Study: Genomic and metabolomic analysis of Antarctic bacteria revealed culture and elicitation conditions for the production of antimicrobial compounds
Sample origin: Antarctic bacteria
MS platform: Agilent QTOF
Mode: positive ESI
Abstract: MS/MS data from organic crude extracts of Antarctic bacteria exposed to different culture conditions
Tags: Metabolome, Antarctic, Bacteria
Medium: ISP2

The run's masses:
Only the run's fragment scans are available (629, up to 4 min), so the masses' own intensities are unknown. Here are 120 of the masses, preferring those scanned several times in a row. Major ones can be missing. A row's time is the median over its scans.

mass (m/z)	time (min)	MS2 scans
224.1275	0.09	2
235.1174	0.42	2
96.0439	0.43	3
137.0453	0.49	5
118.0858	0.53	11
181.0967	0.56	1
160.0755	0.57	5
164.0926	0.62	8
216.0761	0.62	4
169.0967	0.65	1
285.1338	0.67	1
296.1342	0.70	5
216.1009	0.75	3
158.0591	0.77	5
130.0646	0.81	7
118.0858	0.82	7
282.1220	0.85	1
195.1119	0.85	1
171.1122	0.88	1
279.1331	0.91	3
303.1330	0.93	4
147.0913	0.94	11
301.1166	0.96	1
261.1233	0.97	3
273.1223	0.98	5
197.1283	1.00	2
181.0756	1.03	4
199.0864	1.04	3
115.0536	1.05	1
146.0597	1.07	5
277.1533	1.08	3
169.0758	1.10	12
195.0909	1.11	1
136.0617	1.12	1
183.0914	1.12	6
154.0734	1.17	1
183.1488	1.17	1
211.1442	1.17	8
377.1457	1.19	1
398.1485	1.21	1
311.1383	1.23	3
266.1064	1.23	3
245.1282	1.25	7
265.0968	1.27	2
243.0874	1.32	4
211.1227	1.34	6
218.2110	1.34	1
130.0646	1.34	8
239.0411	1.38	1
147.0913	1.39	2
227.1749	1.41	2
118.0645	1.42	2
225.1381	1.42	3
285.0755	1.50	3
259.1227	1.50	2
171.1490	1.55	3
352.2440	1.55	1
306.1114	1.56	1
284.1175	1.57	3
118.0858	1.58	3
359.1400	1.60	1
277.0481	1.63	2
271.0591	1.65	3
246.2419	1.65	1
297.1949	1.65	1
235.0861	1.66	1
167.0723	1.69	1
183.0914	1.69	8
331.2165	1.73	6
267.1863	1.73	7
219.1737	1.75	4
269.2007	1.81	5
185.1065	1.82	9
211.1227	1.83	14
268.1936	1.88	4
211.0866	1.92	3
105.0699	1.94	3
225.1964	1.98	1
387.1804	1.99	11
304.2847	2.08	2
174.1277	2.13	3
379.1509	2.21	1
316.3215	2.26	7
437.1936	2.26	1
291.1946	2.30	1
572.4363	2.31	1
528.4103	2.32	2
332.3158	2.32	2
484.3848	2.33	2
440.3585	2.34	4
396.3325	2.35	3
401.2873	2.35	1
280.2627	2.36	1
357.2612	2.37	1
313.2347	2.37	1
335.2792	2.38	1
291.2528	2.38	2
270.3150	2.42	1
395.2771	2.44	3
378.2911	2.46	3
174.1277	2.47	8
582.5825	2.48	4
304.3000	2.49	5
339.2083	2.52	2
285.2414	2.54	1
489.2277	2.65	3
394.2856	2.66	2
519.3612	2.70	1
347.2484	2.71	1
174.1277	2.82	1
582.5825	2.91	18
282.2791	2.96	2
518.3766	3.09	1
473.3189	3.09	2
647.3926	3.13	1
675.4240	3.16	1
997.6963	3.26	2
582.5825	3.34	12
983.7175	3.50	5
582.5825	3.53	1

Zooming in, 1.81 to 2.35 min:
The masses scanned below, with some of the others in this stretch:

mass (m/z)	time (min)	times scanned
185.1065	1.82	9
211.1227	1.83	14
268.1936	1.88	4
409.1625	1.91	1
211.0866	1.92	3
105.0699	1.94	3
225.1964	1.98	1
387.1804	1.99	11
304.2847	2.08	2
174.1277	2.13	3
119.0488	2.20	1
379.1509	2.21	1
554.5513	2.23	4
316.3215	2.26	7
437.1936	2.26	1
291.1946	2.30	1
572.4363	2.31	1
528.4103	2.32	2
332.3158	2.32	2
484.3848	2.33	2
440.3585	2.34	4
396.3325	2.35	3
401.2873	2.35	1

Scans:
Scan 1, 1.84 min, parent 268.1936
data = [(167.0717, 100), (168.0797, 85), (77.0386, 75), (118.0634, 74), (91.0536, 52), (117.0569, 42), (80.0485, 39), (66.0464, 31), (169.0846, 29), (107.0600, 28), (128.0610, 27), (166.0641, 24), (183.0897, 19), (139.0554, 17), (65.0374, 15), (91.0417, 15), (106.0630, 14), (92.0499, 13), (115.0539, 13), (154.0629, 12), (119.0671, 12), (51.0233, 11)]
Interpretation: By mass alone: 92.0499 C6H6N+, 51.0233 C4H3+.

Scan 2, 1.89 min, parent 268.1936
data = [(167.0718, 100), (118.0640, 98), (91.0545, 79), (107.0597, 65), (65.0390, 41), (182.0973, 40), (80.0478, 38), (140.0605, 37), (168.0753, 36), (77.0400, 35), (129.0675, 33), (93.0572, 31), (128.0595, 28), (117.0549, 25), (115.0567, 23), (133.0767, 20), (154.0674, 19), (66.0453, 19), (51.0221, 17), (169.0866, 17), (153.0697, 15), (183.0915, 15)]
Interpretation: By mass alone: 91.0545 C7H7+, 65.0390 C5H5+. Possible markers: 91.0545 (benzyl or tropylium).

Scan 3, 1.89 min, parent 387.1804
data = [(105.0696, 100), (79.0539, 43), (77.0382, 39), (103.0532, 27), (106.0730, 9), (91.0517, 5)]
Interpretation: Ranked ion formulas (unconfirmed): C23H23N4O2+, score 0.41.

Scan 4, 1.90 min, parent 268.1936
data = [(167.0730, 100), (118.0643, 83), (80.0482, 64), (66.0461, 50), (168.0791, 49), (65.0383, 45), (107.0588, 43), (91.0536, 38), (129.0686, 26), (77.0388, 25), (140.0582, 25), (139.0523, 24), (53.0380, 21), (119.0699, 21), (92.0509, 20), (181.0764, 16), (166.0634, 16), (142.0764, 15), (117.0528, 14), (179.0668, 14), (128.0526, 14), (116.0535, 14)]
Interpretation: By mass alone: 77.0388 C6H5+.

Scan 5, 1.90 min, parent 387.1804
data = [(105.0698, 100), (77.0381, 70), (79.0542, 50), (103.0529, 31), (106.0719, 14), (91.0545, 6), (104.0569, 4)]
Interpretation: By mass alone: 105.0698 C8H9+, 91.0545 C7H7+, 79.0542 C6H7+. Ranked ion formulas (unconfirmed): C23H23N4O2+, score 0.31.

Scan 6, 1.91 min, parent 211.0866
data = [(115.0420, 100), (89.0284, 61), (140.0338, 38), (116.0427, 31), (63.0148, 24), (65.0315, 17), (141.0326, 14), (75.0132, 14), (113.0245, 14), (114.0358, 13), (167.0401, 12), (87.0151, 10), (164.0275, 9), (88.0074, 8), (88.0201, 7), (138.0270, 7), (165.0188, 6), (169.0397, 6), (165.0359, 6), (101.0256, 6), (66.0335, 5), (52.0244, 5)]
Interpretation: Best ion formula, uncertain: C13H11N2O+. A better scan would help confirm this. Much of the strong signal is not assigned to this ion.

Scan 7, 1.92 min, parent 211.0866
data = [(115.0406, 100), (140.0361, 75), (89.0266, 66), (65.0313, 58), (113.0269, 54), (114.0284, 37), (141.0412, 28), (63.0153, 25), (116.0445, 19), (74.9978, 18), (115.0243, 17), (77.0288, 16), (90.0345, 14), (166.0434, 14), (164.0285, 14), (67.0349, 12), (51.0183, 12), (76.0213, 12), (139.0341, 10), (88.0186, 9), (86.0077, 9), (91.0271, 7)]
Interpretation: C13H11N2O+; most likely C13H10N2O as [M+H]+. No structure assigned. A better scan would help confirm this.
Fragment ions: 90.0345 C6H4N+ (C7H7NO lost)

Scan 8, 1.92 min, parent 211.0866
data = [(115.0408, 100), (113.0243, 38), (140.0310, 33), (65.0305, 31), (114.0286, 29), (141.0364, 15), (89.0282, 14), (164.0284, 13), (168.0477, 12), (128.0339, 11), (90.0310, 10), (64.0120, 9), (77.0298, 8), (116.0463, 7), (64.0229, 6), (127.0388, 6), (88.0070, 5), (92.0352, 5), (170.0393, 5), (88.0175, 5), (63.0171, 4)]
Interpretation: Best ion formula, uncertain: C13H11N2O+. A better scan would help confirm this. Much of the strong signal is not assigned to this ion.

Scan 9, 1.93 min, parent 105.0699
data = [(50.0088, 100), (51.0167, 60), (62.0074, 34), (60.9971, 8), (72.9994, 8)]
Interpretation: The ion is C8H9+. Much of the strong signal is not assigned to this ion.

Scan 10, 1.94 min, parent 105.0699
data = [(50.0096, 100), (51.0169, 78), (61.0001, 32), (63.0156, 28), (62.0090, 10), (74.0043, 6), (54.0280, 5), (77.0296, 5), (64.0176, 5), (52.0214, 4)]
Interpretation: The ion is C8H9+. Much of the strong signal is not assigned to this ion.

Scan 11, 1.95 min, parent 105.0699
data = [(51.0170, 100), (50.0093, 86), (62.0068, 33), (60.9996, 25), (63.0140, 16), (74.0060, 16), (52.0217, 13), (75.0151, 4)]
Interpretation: The ion is C8H9+. Much of the strong signal is not assigned to this ion.

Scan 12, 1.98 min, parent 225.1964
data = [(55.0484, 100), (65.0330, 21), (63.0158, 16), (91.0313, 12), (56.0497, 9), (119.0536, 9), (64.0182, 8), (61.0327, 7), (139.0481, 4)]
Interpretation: Best ion formula, uncertain: C13H25N2O+. A better scan would help confirm this. Much of the strong signal is not assigned to this ion.

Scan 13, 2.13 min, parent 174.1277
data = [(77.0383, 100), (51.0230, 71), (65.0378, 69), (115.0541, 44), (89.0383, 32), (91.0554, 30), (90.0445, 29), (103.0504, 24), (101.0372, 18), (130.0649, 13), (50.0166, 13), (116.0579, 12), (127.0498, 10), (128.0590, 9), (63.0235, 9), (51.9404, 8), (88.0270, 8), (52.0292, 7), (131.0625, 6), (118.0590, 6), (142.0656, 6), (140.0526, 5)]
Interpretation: Tentatively 2,2,4-Trimethyl-1,2-dihydroquinoline, CC1=CC(C)(C)Nc2ccccc21 (C12H15N, [M+H]+).
Possible structures for C12H15N [M+H]+ (probability): 2,2,4-Trimethyl-1,2-dihydroquinoline, CC1=CC(C)(C)Nc2ccccc21: 0.55; none of these: 0.45
Fragment ions: 130.0649 C9H8N+ (C3H8 lost); 115.0541 C9H7+ (C3H9N lost); 101.0372 C8H5+ (C4H11N lost); 91.0554 C7H7+ (C5H9N lost); 89.0383 C7H5+ (C5H11N lost); 77.0383 C6H5+ (C6H11N lost); 65.0378 C5H5+ (C7H11N lost); 63.0235 C5H3+ (C7H13N lost); 51.0230 C4H3+ (C8H13N lost)

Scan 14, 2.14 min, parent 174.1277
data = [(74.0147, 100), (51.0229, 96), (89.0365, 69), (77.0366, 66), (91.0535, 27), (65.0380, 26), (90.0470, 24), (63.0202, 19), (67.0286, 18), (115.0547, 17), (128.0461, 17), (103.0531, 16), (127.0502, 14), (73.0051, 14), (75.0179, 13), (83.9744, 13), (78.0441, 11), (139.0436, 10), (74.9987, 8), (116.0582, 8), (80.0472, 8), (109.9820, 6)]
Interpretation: The ion is C12H16N+. Likely class: Quinolines and derivatives. A better scan would help confirm this.
Fragment ions: 115.0547 C9H7+ (C3H9N lost); 103.0531 C8H7+ (C4H9N lost); 91.0535 C7H7+ (C5H9N lost); 65.0380 C5H5+ (C7H11N lost); 51.0229 C4H3+ (C8H13N lost)

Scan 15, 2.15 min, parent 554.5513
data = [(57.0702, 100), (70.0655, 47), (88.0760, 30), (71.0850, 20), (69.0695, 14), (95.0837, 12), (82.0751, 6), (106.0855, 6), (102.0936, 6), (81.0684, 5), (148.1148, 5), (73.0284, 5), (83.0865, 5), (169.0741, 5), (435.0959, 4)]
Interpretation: Best ion formula, uncertain: C35H72NO3+.
Fragment ions: 95.0837 C7H11+; 83.0865 C6H11+; 81.0684 C6H9+; 73.0284 C3H5O2+; 71.0850 C5H11+; 69.0695 C5H9+; 57.0702 C4H9+

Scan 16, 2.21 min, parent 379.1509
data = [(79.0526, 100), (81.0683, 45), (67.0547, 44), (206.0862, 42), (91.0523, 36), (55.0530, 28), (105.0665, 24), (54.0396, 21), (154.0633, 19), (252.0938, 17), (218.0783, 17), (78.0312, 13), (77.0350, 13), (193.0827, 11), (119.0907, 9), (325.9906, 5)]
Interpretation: By mass alone: 67.0547 C5H7+, 55.0530 C4H7+.

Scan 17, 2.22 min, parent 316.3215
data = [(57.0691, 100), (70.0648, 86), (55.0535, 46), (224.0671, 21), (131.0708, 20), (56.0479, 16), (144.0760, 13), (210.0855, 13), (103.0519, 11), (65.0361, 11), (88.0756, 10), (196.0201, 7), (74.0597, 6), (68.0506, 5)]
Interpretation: Tentatively 2-[2-hydroxyethyl(pentadecyl)amino]ethanol, CCCCCCCCCCCCCCCN(CCO)CCO or a related isomer (C19H41NO2, [M+H]+). Likely class: Organonitrogen compounds.
Fragment ions: 88.0756 C4H10NO+; 74.0597 C3H8NO+; 70.0648 C4H8N+; 68.0506 C4H6N+; 57.0691 C4H9+; 56.0479 C3H6N+; 55.0535 C4H7+

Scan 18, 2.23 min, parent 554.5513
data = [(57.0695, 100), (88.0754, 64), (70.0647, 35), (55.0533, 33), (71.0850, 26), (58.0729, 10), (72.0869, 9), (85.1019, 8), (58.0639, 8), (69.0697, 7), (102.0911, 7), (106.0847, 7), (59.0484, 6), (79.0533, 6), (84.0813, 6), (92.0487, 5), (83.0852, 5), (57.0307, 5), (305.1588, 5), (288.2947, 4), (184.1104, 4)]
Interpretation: Best ion formula, uncertain: C35H72NO3+.
Fragment ions: 85.1019 C6H13+; 83.0852 C6H11+; 79.0533 C6H7+; 71.0850 C5H11+; 69.0697 C5H9+; 59.0484 C3H7O+; 57.0695 C4H9+; 55.0533 C4H7+

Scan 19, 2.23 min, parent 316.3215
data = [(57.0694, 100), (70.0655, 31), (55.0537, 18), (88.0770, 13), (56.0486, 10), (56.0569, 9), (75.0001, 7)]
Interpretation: Tentatively 2-[2-hydroxyethyl(pentadecyl)amino]ethanol, CCCCCCCCCCCCCCCN(CCO)CCO or a related isomer (C19H41NO2, [M+H]+).
Fragment ions: 88.0770 C4H10NO+; 70.0655 C4H8N+; 57.0694 C4H9+; 56.0486 C3H6N+; 55.0537 C4H7+

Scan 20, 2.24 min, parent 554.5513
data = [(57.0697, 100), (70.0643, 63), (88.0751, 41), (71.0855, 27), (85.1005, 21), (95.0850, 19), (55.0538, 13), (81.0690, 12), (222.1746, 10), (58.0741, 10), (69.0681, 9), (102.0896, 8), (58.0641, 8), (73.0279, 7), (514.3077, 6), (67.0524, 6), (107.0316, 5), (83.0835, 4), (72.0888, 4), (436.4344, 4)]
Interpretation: Best ion formula, uncertain: C35H72NO3+.
Fragment ions: 95.0850 C7H11+; 85.1005 C6H13+; 81.0690 C6H9+; 73.0279 C3H5O2+; 71.0855 C5H11+; 69.0681 C5H9+; 67.0524 C5H7+; 57.0697 C4H9+; 55.0538 C4H7+

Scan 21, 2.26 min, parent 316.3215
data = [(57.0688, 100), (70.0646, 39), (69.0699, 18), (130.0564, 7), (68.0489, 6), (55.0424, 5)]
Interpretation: Tentatively 2-[2-hydroxyethyl(pentadecyl)amino]ethanol, CCCCCCCCCCCCCCCN(CCO)CCO or a related isomer (C19H41NO2, [M+H]+). Likely class: Organonitrogen compounds.
Fragment ions: 70.0646 C4H8N+; 69.0699 C5H9+; 68.0489 C4H6N+; 57.0688 C4H9+

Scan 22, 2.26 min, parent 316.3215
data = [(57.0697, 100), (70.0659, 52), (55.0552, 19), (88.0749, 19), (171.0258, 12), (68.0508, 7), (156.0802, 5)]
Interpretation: Tentatively 2-[2-hydroxyethyl(pentadecyl)amino]ethanol, CCCCCCCCCCCCCCCN(CCO)CCO or a related isomer (C19H41NO2, [M+H]+).
Fragment ions: 88.0749 C4H10NO+; 70.0659 C4H8N+; 68.0508 C4H6N+; 57.0697 C4H9+; 55.0552 C4H7+

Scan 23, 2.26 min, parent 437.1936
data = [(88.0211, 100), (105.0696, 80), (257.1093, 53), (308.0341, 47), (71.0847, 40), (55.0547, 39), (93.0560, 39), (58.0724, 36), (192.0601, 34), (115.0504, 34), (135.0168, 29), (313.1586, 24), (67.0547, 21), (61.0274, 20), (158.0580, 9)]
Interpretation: Best ion formula, uncertain: C24H30NaO6+. A better scan would help confirm this.

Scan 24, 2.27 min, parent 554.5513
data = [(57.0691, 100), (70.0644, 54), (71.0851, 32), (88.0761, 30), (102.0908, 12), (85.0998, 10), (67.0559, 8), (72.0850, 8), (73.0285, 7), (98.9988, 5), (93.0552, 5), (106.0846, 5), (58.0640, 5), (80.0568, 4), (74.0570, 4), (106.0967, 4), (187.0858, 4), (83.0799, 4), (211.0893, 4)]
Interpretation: Best ion formula, uncertain: C35H72NO3+.
Fragment ions: 93.0552 C3H9O3+; 85.0998 C6H13+; 73.0285 C3H5O2+; 71.0851 C5H11+; 57.0691 C4H9+

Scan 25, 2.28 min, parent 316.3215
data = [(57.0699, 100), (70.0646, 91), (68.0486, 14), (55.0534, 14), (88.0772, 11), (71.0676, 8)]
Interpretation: Tentatively 2-[2-hydroxyethyl(pentadecyl)amino]ethanol, CCCCCCCCCCCCCCCN(CCO)CCO or a related isomer (C19H41NO2, [M+H]+).
Fragment ions: 70.0646 C4H8N+; 68.0486 C4H6N+; 57.0699 C4H9+; 55.0534 C4H7+

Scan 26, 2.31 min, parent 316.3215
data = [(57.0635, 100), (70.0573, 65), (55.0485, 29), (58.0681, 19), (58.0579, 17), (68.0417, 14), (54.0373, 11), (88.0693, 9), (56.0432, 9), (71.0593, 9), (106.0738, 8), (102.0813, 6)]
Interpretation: Best ion formula, uncertain: C19H42NO2+. A better scan would help confirm this. Much of the strong signal is not assigned to this ion.

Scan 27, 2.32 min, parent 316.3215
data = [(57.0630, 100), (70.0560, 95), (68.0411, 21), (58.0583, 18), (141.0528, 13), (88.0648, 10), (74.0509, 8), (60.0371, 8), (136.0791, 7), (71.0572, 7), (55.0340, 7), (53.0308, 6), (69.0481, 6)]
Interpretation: The ion is C19H42NO2+. A better scan would help confirm this. Much of the strong signal is not assigned to this ion.

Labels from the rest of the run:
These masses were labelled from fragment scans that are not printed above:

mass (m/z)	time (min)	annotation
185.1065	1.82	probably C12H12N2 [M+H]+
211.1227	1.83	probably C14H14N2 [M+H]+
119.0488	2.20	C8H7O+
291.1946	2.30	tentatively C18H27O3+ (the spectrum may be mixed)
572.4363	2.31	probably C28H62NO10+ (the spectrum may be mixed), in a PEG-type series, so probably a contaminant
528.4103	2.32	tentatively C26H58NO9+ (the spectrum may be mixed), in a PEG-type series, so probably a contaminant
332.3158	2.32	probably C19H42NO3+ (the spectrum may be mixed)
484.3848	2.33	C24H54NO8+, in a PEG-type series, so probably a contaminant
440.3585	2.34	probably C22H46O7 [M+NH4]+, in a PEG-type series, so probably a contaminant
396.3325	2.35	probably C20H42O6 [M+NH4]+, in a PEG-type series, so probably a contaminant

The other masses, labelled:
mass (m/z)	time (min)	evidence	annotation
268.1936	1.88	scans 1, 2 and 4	not assigned
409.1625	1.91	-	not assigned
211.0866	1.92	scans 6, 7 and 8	probably C13H10N2O [M+H]+
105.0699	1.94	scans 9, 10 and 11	probably C8H9+ (the spectrum may be mixed)
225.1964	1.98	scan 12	tentatively C13H25N2O+ (the spectrum may be mixed)
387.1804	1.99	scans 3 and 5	not assigned
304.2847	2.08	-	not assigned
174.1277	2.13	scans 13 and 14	tentatively 2,2,4-Trimethyl-1,2-dihydroquinoline, C12H15N [M+H]+, usually a lab contaminant
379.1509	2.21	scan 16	not assigned
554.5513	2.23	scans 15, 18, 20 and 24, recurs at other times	tentatively C35H72NO3+ (perhaps background, or a peak's tail)
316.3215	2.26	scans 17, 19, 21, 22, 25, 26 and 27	tentatively 2-[2-hydroxyethyl(pentadecyl)amino]ethanol or an isomer, C19H41NO2 [M+H]+, usually a lab contaminant
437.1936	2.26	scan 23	tentatively C24H30NaO6+
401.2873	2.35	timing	probably [M+Na]+ of the molecule that gives 396.3325 (C20H42O6), in a PEG-type series, so probably a contaminant

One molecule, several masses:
- At 2.35 min, 2 masses probably come from one molecule, C20H42O6, in a PEG-type series, so probably a contaminant: 396.3325 [M+NH4]+ and 401.2873 [M+Na]+.